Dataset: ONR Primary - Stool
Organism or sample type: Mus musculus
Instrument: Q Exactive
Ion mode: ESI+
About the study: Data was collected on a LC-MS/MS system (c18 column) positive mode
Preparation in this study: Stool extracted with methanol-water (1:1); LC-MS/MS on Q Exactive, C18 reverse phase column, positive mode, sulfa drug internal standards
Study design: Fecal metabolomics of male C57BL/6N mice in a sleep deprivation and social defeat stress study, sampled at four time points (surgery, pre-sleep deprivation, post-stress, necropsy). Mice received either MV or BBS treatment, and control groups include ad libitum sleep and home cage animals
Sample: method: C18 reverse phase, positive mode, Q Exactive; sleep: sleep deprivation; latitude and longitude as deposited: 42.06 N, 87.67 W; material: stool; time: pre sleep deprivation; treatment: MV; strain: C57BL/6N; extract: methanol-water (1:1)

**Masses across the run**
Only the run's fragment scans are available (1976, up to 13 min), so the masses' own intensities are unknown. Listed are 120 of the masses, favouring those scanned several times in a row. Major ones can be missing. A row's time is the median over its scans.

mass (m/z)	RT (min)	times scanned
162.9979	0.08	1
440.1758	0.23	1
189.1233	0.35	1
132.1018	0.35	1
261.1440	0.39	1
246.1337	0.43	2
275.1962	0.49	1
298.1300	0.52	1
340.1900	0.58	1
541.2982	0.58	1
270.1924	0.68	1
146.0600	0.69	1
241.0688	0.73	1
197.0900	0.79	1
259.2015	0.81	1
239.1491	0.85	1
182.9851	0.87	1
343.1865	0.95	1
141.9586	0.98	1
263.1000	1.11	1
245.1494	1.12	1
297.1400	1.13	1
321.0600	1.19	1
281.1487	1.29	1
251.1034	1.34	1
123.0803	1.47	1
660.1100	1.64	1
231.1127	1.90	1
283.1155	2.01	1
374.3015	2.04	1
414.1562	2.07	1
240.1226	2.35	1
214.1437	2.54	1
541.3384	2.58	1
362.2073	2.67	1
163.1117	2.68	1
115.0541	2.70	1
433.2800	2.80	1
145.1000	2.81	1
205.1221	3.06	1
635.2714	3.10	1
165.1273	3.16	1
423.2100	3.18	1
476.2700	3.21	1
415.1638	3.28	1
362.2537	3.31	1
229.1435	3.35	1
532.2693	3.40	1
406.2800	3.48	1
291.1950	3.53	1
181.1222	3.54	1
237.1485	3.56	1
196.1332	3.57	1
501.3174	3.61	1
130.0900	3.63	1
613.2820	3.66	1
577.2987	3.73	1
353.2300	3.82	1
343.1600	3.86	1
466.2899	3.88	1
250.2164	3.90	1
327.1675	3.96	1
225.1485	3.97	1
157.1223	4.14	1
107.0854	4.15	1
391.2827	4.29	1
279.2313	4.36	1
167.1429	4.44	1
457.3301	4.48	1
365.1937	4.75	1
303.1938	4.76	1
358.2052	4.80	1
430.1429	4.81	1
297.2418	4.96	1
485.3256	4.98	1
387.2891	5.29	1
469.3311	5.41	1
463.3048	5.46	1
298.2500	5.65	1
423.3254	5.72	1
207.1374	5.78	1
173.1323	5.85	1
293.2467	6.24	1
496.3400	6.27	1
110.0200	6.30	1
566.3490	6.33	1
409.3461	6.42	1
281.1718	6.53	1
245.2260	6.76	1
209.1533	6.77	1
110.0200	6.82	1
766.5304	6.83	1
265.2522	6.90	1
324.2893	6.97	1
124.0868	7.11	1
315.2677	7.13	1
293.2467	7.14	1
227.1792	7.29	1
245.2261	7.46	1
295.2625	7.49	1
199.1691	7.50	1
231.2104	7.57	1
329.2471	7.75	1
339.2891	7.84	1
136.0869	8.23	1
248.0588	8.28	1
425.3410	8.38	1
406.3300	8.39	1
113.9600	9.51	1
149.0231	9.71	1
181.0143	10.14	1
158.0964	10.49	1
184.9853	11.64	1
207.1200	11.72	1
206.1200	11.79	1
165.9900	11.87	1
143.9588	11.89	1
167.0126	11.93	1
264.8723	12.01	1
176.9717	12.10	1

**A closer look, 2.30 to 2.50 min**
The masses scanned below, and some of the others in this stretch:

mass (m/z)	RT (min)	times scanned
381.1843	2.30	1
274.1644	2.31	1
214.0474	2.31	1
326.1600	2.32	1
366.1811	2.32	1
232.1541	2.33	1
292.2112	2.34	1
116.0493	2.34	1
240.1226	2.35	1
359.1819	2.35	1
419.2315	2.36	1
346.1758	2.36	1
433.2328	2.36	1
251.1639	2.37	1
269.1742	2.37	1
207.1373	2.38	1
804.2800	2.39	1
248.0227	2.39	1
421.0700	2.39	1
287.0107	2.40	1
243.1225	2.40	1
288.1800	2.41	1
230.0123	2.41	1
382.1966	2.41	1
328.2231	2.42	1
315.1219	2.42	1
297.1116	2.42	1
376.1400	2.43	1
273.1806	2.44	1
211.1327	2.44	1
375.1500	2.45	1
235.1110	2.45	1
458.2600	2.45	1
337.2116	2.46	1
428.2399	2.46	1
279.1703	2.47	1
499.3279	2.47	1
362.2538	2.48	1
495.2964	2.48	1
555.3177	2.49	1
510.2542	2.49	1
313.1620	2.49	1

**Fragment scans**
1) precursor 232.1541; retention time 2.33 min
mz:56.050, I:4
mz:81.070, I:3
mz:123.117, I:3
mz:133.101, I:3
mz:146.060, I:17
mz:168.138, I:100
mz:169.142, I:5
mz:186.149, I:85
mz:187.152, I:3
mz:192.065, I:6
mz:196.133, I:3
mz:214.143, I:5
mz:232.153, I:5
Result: The ion is C11H22NO4+. Likely class: Carboxylic acids and derivatives.
Fragment ions: m/z 168.138 C10H18NO+ loss of CH2O2 + H2O; m/z 186.149 C10H20NO2+ loss of CH2O2; m/z 214.143 C11H20NO3+ loss of H2O; m/z 232.153 C11H22NO4+ precursor

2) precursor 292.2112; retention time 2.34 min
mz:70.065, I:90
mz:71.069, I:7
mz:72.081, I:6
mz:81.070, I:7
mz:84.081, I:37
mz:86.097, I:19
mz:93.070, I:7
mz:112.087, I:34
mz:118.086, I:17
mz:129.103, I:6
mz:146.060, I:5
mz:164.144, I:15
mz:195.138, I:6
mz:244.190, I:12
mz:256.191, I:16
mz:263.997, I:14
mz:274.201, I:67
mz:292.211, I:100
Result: Likely formula C14H29NO5 ([M+H]+, ion C14H30NO5+).
Fragment ions: m/z 70.065 C4H8N+; m/z 72.081 C4H10N+; m/z 81.070 C6H9+; m/z 84.081 C5H10N+; m/z 86.097 C5H12N+; m/z 93.070 C7H9+; m/z 118.086 C5H12NO2+ loss of C9H18O3; m/z 164.144 C11H18N+; m/z 195.138 C12H19O2+; m/z 244.190 C13H26NO3+ loss of CH4O2; m/z 256.191 C14H26NO3+ loss of 2 H2O; m/z 274.201 C14H28NO4+ loss of H2O; m/z 292.211 C14H30NO5+ precursor

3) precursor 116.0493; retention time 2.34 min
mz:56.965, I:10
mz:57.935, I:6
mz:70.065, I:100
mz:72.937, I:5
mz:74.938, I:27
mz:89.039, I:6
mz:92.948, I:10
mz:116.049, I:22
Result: Ion formula probably C8H6N+. Possibly formed in the source. Much of the strong signal is not assigned to this ion.

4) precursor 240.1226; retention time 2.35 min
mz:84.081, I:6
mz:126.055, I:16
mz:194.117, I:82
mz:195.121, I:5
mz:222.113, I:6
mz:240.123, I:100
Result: Likely formula C12H17NO4 ([M+H]+, ion C12H18NO4+).
Fragment ions: m/z 84.081 C5H10N+ loss of C7H8O4; m/z 126.055 C6H8NO2+ loss of C6H10O2; m/z 194.117 C11H16NO2+ loss of CH2O2; m/z 222.113 C12H16NO3+ loss of H2O; m/z 240.123 C12H18NO4+ precursor

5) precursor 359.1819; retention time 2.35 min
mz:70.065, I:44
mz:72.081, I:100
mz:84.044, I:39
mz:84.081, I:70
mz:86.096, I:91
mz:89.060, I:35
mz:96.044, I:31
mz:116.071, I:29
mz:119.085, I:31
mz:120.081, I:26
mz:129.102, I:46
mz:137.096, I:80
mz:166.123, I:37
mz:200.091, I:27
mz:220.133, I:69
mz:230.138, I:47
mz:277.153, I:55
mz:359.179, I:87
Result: Ranked ion formulas (unconfirmed): C16H27N2O7+, score 0.66. The first would be C16H26N2O7 as [M+H]+. Assuming C16H27N2O7+: fragments: 230.138 C11H20NO4+, 220.133 C13H18NO2+, 200.091 C9H14NO4+, 166.123 C10H16NO+, 137.096 C9H13O+, 129.102 C6H13N2O+, 120.081 C8H10N+, 119.085 C9H11+, 116.071 C5H10NO2+, 96.044 C5H6NO+, 89.060 C4H9O2+, 86.096 C5H12N+, 84.081 C5H10N+, 84.044 C4H6NO+, 72.081 C4H10N+, 70.065 C4H8N+. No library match.

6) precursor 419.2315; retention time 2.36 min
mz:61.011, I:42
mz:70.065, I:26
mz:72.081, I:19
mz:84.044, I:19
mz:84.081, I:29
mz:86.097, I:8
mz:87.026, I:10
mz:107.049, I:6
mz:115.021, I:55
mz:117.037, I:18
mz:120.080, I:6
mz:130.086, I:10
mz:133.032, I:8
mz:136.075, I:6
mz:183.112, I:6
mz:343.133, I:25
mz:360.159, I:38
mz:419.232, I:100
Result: Likely formula C18H34N4O5S ([M+H]+, ion C18H35N4O5S+). A better scan would help confirm this.
Fragment ions: m/z 61.011 C2H5S+; m/z 70.065 C4H8N+; m/z 72.081 C4H10N+; m/z 84.044 C4H6NO+; m/z 84.081 C5H10N+; m/z 86.097 C5H12N+; m/z 87.026 C4H7S+; m/z 107.049 C7H7O+; m/z 115.021 C5H7OS+; m/z 117.037 C5H9OS+; m/z 120.080 C8H10N+; m/z 130.086 C6H12NO2+; m/z 133.032 C5H9O2S+; m/z 136.075 C8H10NO+; m/z 360.159 C15H26N3O5S+ loss of C3H9N; m/z 419.232 C18H35N4O5S+ precursor
Chance of each structure for C18H34N4O5S [M+H]+: CSCCC(NC(=O)C(N)C(C)C)C(=O)NC(C)C(=O)NC(C(=O)O)C(C)C (in silico) 0.16; not listed 0.84

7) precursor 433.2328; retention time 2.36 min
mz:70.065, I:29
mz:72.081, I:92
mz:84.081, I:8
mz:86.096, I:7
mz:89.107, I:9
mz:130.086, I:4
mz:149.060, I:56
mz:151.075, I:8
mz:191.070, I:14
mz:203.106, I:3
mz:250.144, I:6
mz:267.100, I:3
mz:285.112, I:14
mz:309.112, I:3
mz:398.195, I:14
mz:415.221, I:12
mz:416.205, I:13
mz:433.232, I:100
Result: The ion is C23H33N2O6+.
Fragment ions: m/z 70.065 C4H8N+; m/z 72.081 C4H10N+; m/z 84.081 C5H10N+; m/z 86.096 C5H12N+; m/z 89.107 C4H13N2+; m/z 149.060 C9H9O2+; m/z 151.075 C9H11O2+; m/z 191.070 C11H11O3+; m/z 250.144 C14H20NO3+ loss of C9H13NO3; m/z 285.112 C17H17O4+ loss of C6H16N2O2; m/z 398.195 C23H28NO5+ loss of H2O + NH3; m/z 415.221 C23H31N2O5+ loss of H2O; m/z 416.205 C23H30NO6+ loss of NH3; m/z 433.232 C23H33N2O6+ precursor

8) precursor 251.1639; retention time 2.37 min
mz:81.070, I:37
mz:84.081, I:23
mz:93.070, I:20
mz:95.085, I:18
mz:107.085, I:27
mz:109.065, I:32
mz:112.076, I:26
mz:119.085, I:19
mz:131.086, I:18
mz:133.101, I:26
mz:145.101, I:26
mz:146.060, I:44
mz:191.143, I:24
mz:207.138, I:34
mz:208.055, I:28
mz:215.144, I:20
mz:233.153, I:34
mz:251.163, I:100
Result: Mass differences fit H2O to 233.153, 2 H2O to 215.144, C2H4O2 to 191.143. Low-mass fragments fit 145.101 C11H13+, 133.101 C10H13+, 131.086 C10H11+, 119.085 C9H11+, 109.065 C7H9O+, 107.085 C8H11+, 95.085 C7H11+, 93.070 C7H9+, 84.081 C5H10N+, 81.070 C6H9+. No confident formula. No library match.

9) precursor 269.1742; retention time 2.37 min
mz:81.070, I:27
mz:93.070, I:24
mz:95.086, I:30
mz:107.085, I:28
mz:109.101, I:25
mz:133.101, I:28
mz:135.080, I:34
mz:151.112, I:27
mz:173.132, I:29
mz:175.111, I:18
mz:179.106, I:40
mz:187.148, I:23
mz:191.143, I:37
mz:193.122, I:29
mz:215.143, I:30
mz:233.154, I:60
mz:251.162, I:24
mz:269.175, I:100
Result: Mass differences fit 2 H2O to 233.154, 3 H2O to 215.143. Low-mass fragments fit 151.112 C10H15O+, 135.080 C9H11O+, 133.101 C10H13+, 109.101 C8H13+, 107.085 C8H11+, 95.086 C7H11+, 93.070 C7H9+, 81.070 C6H9+. No confident formula. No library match.

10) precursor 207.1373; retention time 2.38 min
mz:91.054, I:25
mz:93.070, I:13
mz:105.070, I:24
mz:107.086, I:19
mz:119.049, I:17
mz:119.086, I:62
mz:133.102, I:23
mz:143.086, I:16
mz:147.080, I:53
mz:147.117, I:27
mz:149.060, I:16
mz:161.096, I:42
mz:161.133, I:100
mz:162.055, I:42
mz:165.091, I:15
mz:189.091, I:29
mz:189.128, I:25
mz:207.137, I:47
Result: The ion is C13H19O2+.
Fragment ions: m/z 91.054 C7H7+ loss of C6H12O2; m/z 93.070 C7H9+ loss of C6H10O2; m/z 105.070 C8H9+ loss of C5H10O2; m/z 107.086 C8H11+ loss of C5H8O2; m/z 119.049 C8H7O+ loss of C5H12O; m/z 119.086 C9H11+ loss of C4H8O2; m/z 133.102 C10H13+ loss of C3H6O2; m/z 143.086 C11H11+; m/z 147.080 C10H11O+ loss of C3H8O; m/z 147.117 C11H15+ loss of C2H4O2; m/z 149.060 C9H9O2+ loss of C4H10; m/z 161.096 C11H13O+ loss of C2H6O; m/z 161.133 C12H17+ loss of CH2O2; m/z 165.091 C10H13O2+ loss of C3H6; m/z 189.128 C13H17O+ loss of H2O; m/z 207.137 C13H19O2+ precursor

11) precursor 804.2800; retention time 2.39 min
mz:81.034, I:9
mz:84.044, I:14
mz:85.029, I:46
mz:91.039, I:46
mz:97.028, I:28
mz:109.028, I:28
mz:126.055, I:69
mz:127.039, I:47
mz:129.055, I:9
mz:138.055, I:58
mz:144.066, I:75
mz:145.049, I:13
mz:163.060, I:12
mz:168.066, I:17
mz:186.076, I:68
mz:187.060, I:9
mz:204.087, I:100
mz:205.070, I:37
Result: Low-mass fragments fit 168.066 C8H10NO3+, 145.049 C6H9O4+, 144.066 C6H10NO3+, 138.055 C7H8NO2+, 129.055 C6H9O3+, 127.039 C6H7O3+, 126.055 C6H8NO2+, 109.028 C6H5O2+, 97.028 C5H5O2+, 91.039 C3H7O3+, 85.029 C4H5O2+, 84.044 C4H6NO+, 81.034 C5H5O+. No confident formula. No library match.

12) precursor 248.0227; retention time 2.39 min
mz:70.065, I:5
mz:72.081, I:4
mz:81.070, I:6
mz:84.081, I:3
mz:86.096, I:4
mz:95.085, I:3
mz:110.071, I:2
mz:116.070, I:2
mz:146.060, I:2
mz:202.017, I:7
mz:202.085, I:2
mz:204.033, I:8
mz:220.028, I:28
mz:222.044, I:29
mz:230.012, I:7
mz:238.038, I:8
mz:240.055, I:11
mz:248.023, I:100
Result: Reads as calcium adduct ion (CaC10H10NO4+).

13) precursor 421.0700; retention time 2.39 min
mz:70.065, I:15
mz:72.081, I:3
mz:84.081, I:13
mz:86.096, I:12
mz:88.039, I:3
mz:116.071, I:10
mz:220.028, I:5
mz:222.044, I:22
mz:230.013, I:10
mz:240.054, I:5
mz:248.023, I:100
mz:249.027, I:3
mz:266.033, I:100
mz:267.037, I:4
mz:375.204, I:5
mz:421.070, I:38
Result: Low-mass fragments fit 116.071 C5H10NO2+, 86.096 C5H12N+, 84.081 C5H10N+, 70.065 C4H8N+. No confident formula. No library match.

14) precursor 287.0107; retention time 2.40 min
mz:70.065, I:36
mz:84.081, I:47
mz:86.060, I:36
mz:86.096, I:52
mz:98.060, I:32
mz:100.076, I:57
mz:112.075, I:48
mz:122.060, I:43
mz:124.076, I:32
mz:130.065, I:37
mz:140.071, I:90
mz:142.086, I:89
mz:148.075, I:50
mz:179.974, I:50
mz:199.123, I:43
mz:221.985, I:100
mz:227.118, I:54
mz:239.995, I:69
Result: Low-mass fragments fit 86.096 C5H12N+, 86.060 C4H8NO+, 84.081 C5H10N+, 70.065 C4H8N+. No confident formula. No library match.

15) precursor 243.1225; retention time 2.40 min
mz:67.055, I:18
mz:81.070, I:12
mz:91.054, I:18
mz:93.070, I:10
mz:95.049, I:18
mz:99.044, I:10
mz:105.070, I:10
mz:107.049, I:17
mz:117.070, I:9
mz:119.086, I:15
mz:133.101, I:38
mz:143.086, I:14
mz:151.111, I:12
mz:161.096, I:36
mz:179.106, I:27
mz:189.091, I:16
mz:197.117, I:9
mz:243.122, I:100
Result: Formula only (level 4): C12H18O5, [M+H]+.
Fragment ions: m/z 67.055 C5H7+ loss of C7H12O5; m/z 81.070 C6H9+ loss of C6H10O5; m/z 91.054 C7H7+ loss of C5H12O5; m/z 93.070 C7H9+ loss of C5H10O5; m/z 95.049 C6H7O+ loss of C6H12O4; m/z 99.044 C5H7O2+ loss of C7H12O3; m/z 105.070 C8H9+ loss of C4H10O5; m/z 107.049 C7H7O+ loss of C5H12O4; m/z 117.070 C9H9+; m/z 119.086 C9H11+ loss of C3H8O5; m/z 133.101 C10H13+ loss of C2H6O5; m/z 143.086 C11H11+; m/z 151.111 C10H15O+ loss of C2H4O4; m/z 161.096 C11H13O+; m/z 179.106 C11H15O2+ loss of CH2O2 + H2O; m/z 189.091 C12H13O2+ loss of 3 H2O; m/z 197.117 C11H17O3+ loss of CH2O2; m/z 243.122 C12H19O5+ precursor

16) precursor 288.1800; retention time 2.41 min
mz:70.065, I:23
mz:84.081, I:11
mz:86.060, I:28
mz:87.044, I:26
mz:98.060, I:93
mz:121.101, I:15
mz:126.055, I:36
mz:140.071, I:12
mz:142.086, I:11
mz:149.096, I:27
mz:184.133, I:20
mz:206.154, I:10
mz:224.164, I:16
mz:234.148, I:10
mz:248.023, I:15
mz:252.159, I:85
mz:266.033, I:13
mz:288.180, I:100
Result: Likely formula C14H25NO5 ([M+H]+, ion C14H26NO5+).
Fragment ions: m/z 70.065 C4H8N+; m/z 84.081 C5H10N+; m/z 86.060 C4H8NO+; m/z 87.044 C4H7O2+; m/z 98.060 C5H8NO+ loss of C9H18O4; m/z 121.101 C9H13+ loss of C5H13NO5; m/z 126.055 C6H8NO2+ loss of C8H18O3; m/z 140.071 C7H10NO2+ loss of C7H16O3; m/z 142.086 C7H12NO2+ loss of C7H14O3; m/z 149.096 C10H13O+; m/z 184.133 C10H18NO2+ loss of C4H8O3; m/z 206.154 C13H20NO+; m/z 224.164 C13H22NO2+ loss of CH2O2 + H2O; m/z 234.148 C14H20NO2+ loss of 3 H2O; m/z 252.159 C14H22NO3+ loss of 2 H2O; m/z 288.180 C14H26NO5+ precursor

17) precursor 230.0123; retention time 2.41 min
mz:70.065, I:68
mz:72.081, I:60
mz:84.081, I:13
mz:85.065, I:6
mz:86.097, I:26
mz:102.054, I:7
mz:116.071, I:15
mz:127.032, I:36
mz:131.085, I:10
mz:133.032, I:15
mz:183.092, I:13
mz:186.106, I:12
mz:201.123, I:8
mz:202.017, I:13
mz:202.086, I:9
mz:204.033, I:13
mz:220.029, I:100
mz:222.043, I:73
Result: Mass differences fit CO to 202.017. No confident formula. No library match.

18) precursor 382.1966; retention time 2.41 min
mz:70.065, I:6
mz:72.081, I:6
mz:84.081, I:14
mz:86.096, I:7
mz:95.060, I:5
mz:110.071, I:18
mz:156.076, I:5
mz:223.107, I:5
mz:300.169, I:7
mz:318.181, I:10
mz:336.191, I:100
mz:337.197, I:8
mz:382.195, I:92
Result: Likely formula C18H27N3O6 ([M+H]+, ion C18H28N3O6+). A better scan would help confirm this.
Fragment ions: m/z 70.065 C4H8N+; m/z 72.081 C4H10N+; m/z 84.081 C5H10N+; m/z 86.096 C5H12N+; m/z 95.060 C5H7N2+; m/z 110.071 C5H8N3+; m/z 156.076 C6H10N3O2+; m/z 223.107 C11H15N2O3+ loss of C7H13NO3; m/z 300.169 C17H22N3O2+; m/z 318.181 C17H24N3O3+ loss of CH2O2 + H2O; m/z 336.191 C17H26N3O4+ loss of CH2O2; m/z 382.195 C18H28N3O6+ precursor

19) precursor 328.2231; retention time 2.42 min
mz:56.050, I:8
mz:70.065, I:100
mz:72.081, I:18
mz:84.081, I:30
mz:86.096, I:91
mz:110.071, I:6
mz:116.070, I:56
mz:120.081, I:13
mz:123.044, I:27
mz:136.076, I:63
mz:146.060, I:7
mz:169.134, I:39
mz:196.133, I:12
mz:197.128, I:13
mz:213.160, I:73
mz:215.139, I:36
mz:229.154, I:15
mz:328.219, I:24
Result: Likely formula C16H29N3O4 ([M+H]+, ion C16H30N3O4+).
Fragment ions: m/z 56.050 C3H6N+; m/z 70.065 C4H8N+; m/z 72.081 C4H10N+; m/z 84.081 C5H10N+; m/z 86.096 C5H12N+; m/z 110.071 C5H8N3+; m/z 116.070 C5H10NO2+; m/z 120.081 C8H10N+; m/z 123.044 C7H7O2+; m/z 136.076 C8H10NO+ loss of C8H20N2O3; m/z 146.060 C9H8NO+; m/z 169.134 C9H17N2O+ loss of C7H13NO3; m/z 196.133 C11H18NO2+ loss of C5H12N2O2; m/z 197.128 C10H17N2O2+ loss of C6H13NO2; m/z 213.160 C11H21N2O2+ loss of C5H9NO2; m/z 215.139 C10H19N2O3+ loss of C6H11NO; m/z 229.154 C11H21N2O3+ loss of C5H9NO
Chance of each structure for C16H29N3O4 [M+H]+: Leu-Val-Pro, CC(C)CC(N)C(=O)NC(C(=O)N1CCCC1C(=O)O)C(C)C 0.06; Ile-Val-Pro, CCC(C)C(N)C(=O)NC(C(=O)N1CCCC1C(=O)O)C(C)C 0.05; not listed 0.89

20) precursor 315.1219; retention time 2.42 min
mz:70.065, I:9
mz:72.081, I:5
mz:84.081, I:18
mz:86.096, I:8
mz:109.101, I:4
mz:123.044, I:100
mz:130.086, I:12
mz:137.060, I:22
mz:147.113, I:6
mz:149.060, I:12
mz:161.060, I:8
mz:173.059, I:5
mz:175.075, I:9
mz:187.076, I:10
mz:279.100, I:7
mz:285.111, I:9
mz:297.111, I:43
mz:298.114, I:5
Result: Mass differences fit H2O to 297.111. Low-mass fragments fit 147.113 C6H15N2O2+, 130.086 C6H12NO2+, 123.044 C7H7O2+, 86.096 C5H12N+, 84.081 C5H10N+, 70.065 C4H8N+. Ranked ion formulas (unconfirmed): C13H20ClN4O3+, score 0.14. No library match.

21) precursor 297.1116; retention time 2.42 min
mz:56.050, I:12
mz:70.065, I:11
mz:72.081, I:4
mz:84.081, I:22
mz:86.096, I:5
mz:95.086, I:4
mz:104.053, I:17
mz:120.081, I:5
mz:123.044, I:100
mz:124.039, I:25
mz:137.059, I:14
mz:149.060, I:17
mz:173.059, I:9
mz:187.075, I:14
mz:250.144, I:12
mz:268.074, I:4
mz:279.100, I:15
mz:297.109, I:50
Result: Low-mass fragments fit 124.039 C6H6NO2+, 123.044 C7H7O2+, 86.096 C5H12N+, 84.081 C5H10N+, 70.065 C4H8N+, 56.050 C3H6N+. No confident formula. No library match.

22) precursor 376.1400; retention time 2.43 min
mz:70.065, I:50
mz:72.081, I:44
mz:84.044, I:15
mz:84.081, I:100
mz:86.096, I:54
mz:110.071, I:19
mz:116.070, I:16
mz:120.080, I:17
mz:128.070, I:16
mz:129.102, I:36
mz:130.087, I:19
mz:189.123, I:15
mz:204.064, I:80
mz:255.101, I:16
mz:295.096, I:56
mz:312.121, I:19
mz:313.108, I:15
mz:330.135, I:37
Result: The ion is C19H22NO7+. A better scan would help confirm this.
Fragment ions: m/z 70.065 C4H8N+; m/z 72.081 C4H10N+; m/z 84.044 C4H6NO+; m/z 84.081 C5H10N+; m/z 86.096 C5H12N+; m/z 116.070 C5H10NO2+; m/z 120.080 C8H10N+; m/z 128.070 C6H10NO2+; m/z 130.087 C6H12NO2+; m/z 255.101 C16H15O3+ loss of C3H7NO4; m/z 295.096 C18H15O4+; m/z 312.121 C15H20O7+•; m/z 313.108 C18H17O5+ loss of CH5NO2; m/z 330.135 C18H20NO5+ loss of CH2O2

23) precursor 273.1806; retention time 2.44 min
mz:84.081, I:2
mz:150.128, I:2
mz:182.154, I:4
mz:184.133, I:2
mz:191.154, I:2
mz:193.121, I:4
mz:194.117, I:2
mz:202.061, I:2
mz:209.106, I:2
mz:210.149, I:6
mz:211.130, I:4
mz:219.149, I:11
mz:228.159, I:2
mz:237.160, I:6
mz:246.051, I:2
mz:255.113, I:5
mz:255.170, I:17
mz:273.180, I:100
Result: Likely formula C13H24N2O4 ([M+H]+, ion C13H25N2O4+).
Fragment ions: m/z 84.081 C5H10N+ loss of C8H15NO4; m/z 150.128 C10H16N+ loss of C3H9NO4; m/z 182.154 C11H20NO+ loss of C2H5NO3; m/z 184.133 C10H18NO2+ loss of C3H7NO2; m/z 191.154 C12H19N2+; m/z 194.117 C11H16NO2+; m/z 210.149 C12H20NO2+ loss of CH5NO2; m/z 219.149 C13H19N2O+ loss of 3 H2O; m/z 228.159 C12H22NO3+ loss of CH3NO; m/z 237.160 C13H21N2O2+ loss of 2 H2O; m/z 255.170 C13H23N2O3+ loss of H2O; m/z 273.180 C13H25N2O4+ precursor

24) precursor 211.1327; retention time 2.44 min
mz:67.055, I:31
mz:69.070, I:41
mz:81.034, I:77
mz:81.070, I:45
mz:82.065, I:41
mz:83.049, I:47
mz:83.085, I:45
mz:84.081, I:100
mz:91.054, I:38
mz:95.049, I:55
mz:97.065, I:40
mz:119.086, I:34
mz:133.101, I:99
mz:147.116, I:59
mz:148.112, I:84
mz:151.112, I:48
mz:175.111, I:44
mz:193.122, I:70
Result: Mass differences fit H2O to 193.122, 2 H2O to 175.111, C2H4O2 to 151.112, CH2O2 + H2O to 147.116. Low-mass fragments fit 151.112 C10H15O+, 148.112 C10H14N+, 147.116 C11H15+, 133.101 C10H13+, 119.086 C9H11+, 97.065 C6H9O+, 95.049 C6H7O+, 91.054 C7H7+, 83.085 C6H11+, 83.049 C5H7O+, 81.070 C6H9+, 81.034 C5H5O+, 69.070 C5H9+, 67.055 C5H7+. No confident formula. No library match.

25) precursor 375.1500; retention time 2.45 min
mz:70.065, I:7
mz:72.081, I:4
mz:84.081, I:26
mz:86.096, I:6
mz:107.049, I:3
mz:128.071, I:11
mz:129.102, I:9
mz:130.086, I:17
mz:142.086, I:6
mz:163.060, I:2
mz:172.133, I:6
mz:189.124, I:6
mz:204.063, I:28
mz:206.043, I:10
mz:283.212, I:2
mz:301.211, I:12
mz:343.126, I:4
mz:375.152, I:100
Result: Low-mass fragments fit 163.060 C6H11O5+, 142.086 C7H12NO2+, 130.086 C6H12NO2+, 129.102 C6H13N2O+, 128.071 C6H10NO2+, 107.049 C7H7O+, 86.096 C5H12N+, 84.081 C5H10N+, 72.081 C4H10N+, 70.065 C4H8N+. No confident formula. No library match.

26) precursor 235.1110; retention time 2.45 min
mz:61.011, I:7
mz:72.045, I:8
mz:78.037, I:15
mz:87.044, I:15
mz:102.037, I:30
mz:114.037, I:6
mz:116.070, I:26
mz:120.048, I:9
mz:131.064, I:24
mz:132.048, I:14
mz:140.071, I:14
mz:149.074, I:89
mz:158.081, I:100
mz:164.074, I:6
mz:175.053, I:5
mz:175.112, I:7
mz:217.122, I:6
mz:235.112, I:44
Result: Likely formula C9H18N2O3S ([M+H]+, ion C9H19N2O3S+).
Fragment ions: m/z 61.011 C2H5S+ loss of C7H14N2O3; m/z 72.045 C3H6NO+ loss of C6H13NO2S; m/z 78.037 C2H8NS+ loss of C7H11NO3; m/z 87.044 C4H7O2+ loss of C5H12N2OS; m/z 102.037 C4H8NS+ loss of C5H11NO3; m/z 114.037 C5H8NS+ loss of C4H11NO3; m/z 116.070 C5H10NO2+ loss of C4H9NOS; m/z 120.048 C4H10NOS+ loss of C5H9NO2; m/z 131.064 C5H11N2S+ loss of C4H8O3; m/z 132.048 C5H10NOS+ loss of C4H9NO2; m/z 140.071 C7H10NO2+; m/z 149.074 C5H13N2OS+ loss of C4H6O2; m/z 158.081 C7H12NO3+ loss of C2H7NS; m/z 164.074 C6H14NO2S+ loss of C3H5NO; m/z 175.053 C6H11N2O2S+ loss of C3H8O; m/z 235.112 C9H19N2O3S+ precursor
Chance of each structure for C9H18N2O3S [M+H]+: CC(O)CC(=O)NCCC(=O)NCCS (in silico) 0.13; not listed 0.87

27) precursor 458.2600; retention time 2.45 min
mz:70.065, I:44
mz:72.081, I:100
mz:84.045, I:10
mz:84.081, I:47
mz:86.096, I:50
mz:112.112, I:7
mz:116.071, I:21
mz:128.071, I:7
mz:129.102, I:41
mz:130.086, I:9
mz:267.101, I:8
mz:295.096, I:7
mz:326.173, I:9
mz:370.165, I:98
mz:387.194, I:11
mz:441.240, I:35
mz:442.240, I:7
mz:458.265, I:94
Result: Low-mass fragments fit 130.086 C6H12NO2+, 128.071 C6H10NO2+, 116.071 C5H10NO2+, 112.112 C7H14N+, 86.096 C5H12N+, 84.081 C5H10N+, 84.045 C4H6NO+, 72.081 C4H10N+, 70.065 C4H8N+. No confident formula. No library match.

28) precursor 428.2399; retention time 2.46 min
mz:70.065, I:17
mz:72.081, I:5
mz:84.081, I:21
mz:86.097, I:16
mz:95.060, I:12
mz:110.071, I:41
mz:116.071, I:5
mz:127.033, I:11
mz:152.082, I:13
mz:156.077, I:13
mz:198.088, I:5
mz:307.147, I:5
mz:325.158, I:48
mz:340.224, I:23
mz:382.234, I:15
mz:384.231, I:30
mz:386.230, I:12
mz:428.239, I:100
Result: Mass differences fit C2H2O to 386.230, CH2O2 to 382.234. Low-mass fragments fit 152.082 C7H10N3O+, 116.071 C5H10NO2+, 110.071 C5H8N3+, 95.060 C5H7N2+, 86.097 C5H12N+, 84.081 C5H10N+, 72.081 C4H10N+, 70.065 C4H8N+. No confident formula. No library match.

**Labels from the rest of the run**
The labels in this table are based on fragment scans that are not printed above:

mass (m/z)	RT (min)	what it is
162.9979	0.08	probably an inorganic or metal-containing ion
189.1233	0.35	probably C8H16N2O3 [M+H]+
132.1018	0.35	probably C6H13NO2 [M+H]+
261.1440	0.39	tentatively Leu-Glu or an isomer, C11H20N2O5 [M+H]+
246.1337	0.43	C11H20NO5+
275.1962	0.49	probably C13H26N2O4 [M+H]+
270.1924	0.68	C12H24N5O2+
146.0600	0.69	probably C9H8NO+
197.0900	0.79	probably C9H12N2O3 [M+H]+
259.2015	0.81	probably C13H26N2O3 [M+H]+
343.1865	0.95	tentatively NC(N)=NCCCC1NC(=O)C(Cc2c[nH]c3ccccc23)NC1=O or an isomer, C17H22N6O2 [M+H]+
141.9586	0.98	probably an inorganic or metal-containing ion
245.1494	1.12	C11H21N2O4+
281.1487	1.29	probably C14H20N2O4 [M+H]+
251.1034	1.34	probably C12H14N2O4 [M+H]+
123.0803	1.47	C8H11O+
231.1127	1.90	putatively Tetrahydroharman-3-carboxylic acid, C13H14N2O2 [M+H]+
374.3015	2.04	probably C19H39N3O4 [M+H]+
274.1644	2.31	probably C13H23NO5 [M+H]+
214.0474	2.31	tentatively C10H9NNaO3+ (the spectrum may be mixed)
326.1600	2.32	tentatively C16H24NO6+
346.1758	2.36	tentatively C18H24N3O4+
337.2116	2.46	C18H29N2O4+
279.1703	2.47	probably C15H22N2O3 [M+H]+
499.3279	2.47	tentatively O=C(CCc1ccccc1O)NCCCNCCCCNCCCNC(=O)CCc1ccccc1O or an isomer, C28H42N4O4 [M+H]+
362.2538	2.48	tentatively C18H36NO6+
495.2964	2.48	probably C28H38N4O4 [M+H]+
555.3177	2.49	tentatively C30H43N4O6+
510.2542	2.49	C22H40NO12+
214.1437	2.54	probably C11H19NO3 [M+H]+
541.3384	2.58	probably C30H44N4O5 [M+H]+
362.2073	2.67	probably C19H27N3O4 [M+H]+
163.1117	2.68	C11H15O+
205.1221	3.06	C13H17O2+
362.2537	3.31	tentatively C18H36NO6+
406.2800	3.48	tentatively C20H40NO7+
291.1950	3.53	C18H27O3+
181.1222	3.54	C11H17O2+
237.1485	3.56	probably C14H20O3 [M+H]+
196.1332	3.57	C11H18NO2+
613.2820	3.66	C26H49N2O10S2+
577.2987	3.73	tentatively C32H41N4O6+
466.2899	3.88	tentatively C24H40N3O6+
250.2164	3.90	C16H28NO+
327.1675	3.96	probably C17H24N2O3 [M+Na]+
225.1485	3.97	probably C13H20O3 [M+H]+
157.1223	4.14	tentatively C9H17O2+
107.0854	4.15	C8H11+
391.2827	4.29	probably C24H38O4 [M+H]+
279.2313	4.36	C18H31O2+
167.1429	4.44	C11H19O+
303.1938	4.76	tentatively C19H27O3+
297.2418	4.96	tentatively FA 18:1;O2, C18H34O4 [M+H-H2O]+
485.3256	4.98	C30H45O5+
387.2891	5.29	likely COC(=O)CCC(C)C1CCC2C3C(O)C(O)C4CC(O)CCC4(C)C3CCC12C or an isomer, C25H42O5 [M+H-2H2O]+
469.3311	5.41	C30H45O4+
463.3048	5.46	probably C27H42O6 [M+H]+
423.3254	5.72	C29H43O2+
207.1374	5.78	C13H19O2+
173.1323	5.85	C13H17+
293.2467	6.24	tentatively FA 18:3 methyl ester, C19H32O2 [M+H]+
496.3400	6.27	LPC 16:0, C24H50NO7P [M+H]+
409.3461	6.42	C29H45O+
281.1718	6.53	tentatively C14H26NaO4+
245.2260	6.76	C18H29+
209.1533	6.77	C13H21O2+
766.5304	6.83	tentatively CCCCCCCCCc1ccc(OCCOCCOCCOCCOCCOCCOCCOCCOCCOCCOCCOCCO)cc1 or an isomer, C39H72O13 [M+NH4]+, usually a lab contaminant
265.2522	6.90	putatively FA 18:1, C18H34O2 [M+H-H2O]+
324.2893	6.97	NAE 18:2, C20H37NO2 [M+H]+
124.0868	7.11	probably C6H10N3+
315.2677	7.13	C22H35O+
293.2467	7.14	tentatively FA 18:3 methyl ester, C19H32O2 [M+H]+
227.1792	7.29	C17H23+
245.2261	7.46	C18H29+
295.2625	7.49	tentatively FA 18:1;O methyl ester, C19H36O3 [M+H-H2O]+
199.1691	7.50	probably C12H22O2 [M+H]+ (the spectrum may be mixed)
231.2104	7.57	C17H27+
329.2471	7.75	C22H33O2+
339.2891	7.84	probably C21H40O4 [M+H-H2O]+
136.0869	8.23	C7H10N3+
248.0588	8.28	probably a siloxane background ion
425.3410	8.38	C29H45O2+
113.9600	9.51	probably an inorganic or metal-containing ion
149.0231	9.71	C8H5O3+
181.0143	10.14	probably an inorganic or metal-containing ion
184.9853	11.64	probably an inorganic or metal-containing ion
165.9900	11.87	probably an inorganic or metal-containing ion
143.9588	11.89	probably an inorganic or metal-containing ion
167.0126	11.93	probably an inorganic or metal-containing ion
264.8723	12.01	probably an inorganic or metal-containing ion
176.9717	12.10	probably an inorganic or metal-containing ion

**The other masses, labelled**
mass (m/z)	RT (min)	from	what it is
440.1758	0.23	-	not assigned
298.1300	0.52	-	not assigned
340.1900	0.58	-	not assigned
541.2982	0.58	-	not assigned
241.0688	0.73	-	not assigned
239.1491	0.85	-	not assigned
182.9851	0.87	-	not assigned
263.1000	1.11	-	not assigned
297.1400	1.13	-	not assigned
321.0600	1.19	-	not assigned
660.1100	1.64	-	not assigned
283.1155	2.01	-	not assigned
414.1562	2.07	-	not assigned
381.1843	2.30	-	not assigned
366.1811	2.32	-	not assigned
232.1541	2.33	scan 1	C11H22NO4+
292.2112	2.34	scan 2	probably C14H29NO5 [M+H]+
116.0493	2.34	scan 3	tentatively C8H6N+ (the spectrum may be mixed)
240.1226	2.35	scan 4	probably C12H17NO4 [M+H]+
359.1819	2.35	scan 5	not assigned
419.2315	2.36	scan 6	probably C18H34N4O5S [M+H]+
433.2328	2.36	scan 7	C23H33N2O6+
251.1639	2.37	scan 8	not assigned
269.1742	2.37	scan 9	not assigned
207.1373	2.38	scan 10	C13H19O2+
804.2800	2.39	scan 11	not assigned
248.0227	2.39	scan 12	probably a calcium adduct ion
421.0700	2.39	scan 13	not assigned
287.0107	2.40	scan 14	not assigned
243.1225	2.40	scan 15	probably C12H18O5 [M+H]+
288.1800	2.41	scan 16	probably C14H25NO5 [M+H]+
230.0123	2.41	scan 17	not assigned
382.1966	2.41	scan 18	probably C18H27N3O6 [M+H]+
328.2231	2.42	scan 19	probably C16H29N3O4 [M+H]+
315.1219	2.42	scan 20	not assigned
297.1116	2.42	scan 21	not assigned
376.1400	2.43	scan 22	probably C19H22NO7+
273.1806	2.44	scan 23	probably C13H24N2O4 [M+H]+
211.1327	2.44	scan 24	not assigned
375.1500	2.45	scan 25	not assigned
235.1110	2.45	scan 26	probably C9H18N2O3S [M+H]+
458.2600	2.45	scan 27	not assigned
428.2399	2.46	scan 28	not assigned
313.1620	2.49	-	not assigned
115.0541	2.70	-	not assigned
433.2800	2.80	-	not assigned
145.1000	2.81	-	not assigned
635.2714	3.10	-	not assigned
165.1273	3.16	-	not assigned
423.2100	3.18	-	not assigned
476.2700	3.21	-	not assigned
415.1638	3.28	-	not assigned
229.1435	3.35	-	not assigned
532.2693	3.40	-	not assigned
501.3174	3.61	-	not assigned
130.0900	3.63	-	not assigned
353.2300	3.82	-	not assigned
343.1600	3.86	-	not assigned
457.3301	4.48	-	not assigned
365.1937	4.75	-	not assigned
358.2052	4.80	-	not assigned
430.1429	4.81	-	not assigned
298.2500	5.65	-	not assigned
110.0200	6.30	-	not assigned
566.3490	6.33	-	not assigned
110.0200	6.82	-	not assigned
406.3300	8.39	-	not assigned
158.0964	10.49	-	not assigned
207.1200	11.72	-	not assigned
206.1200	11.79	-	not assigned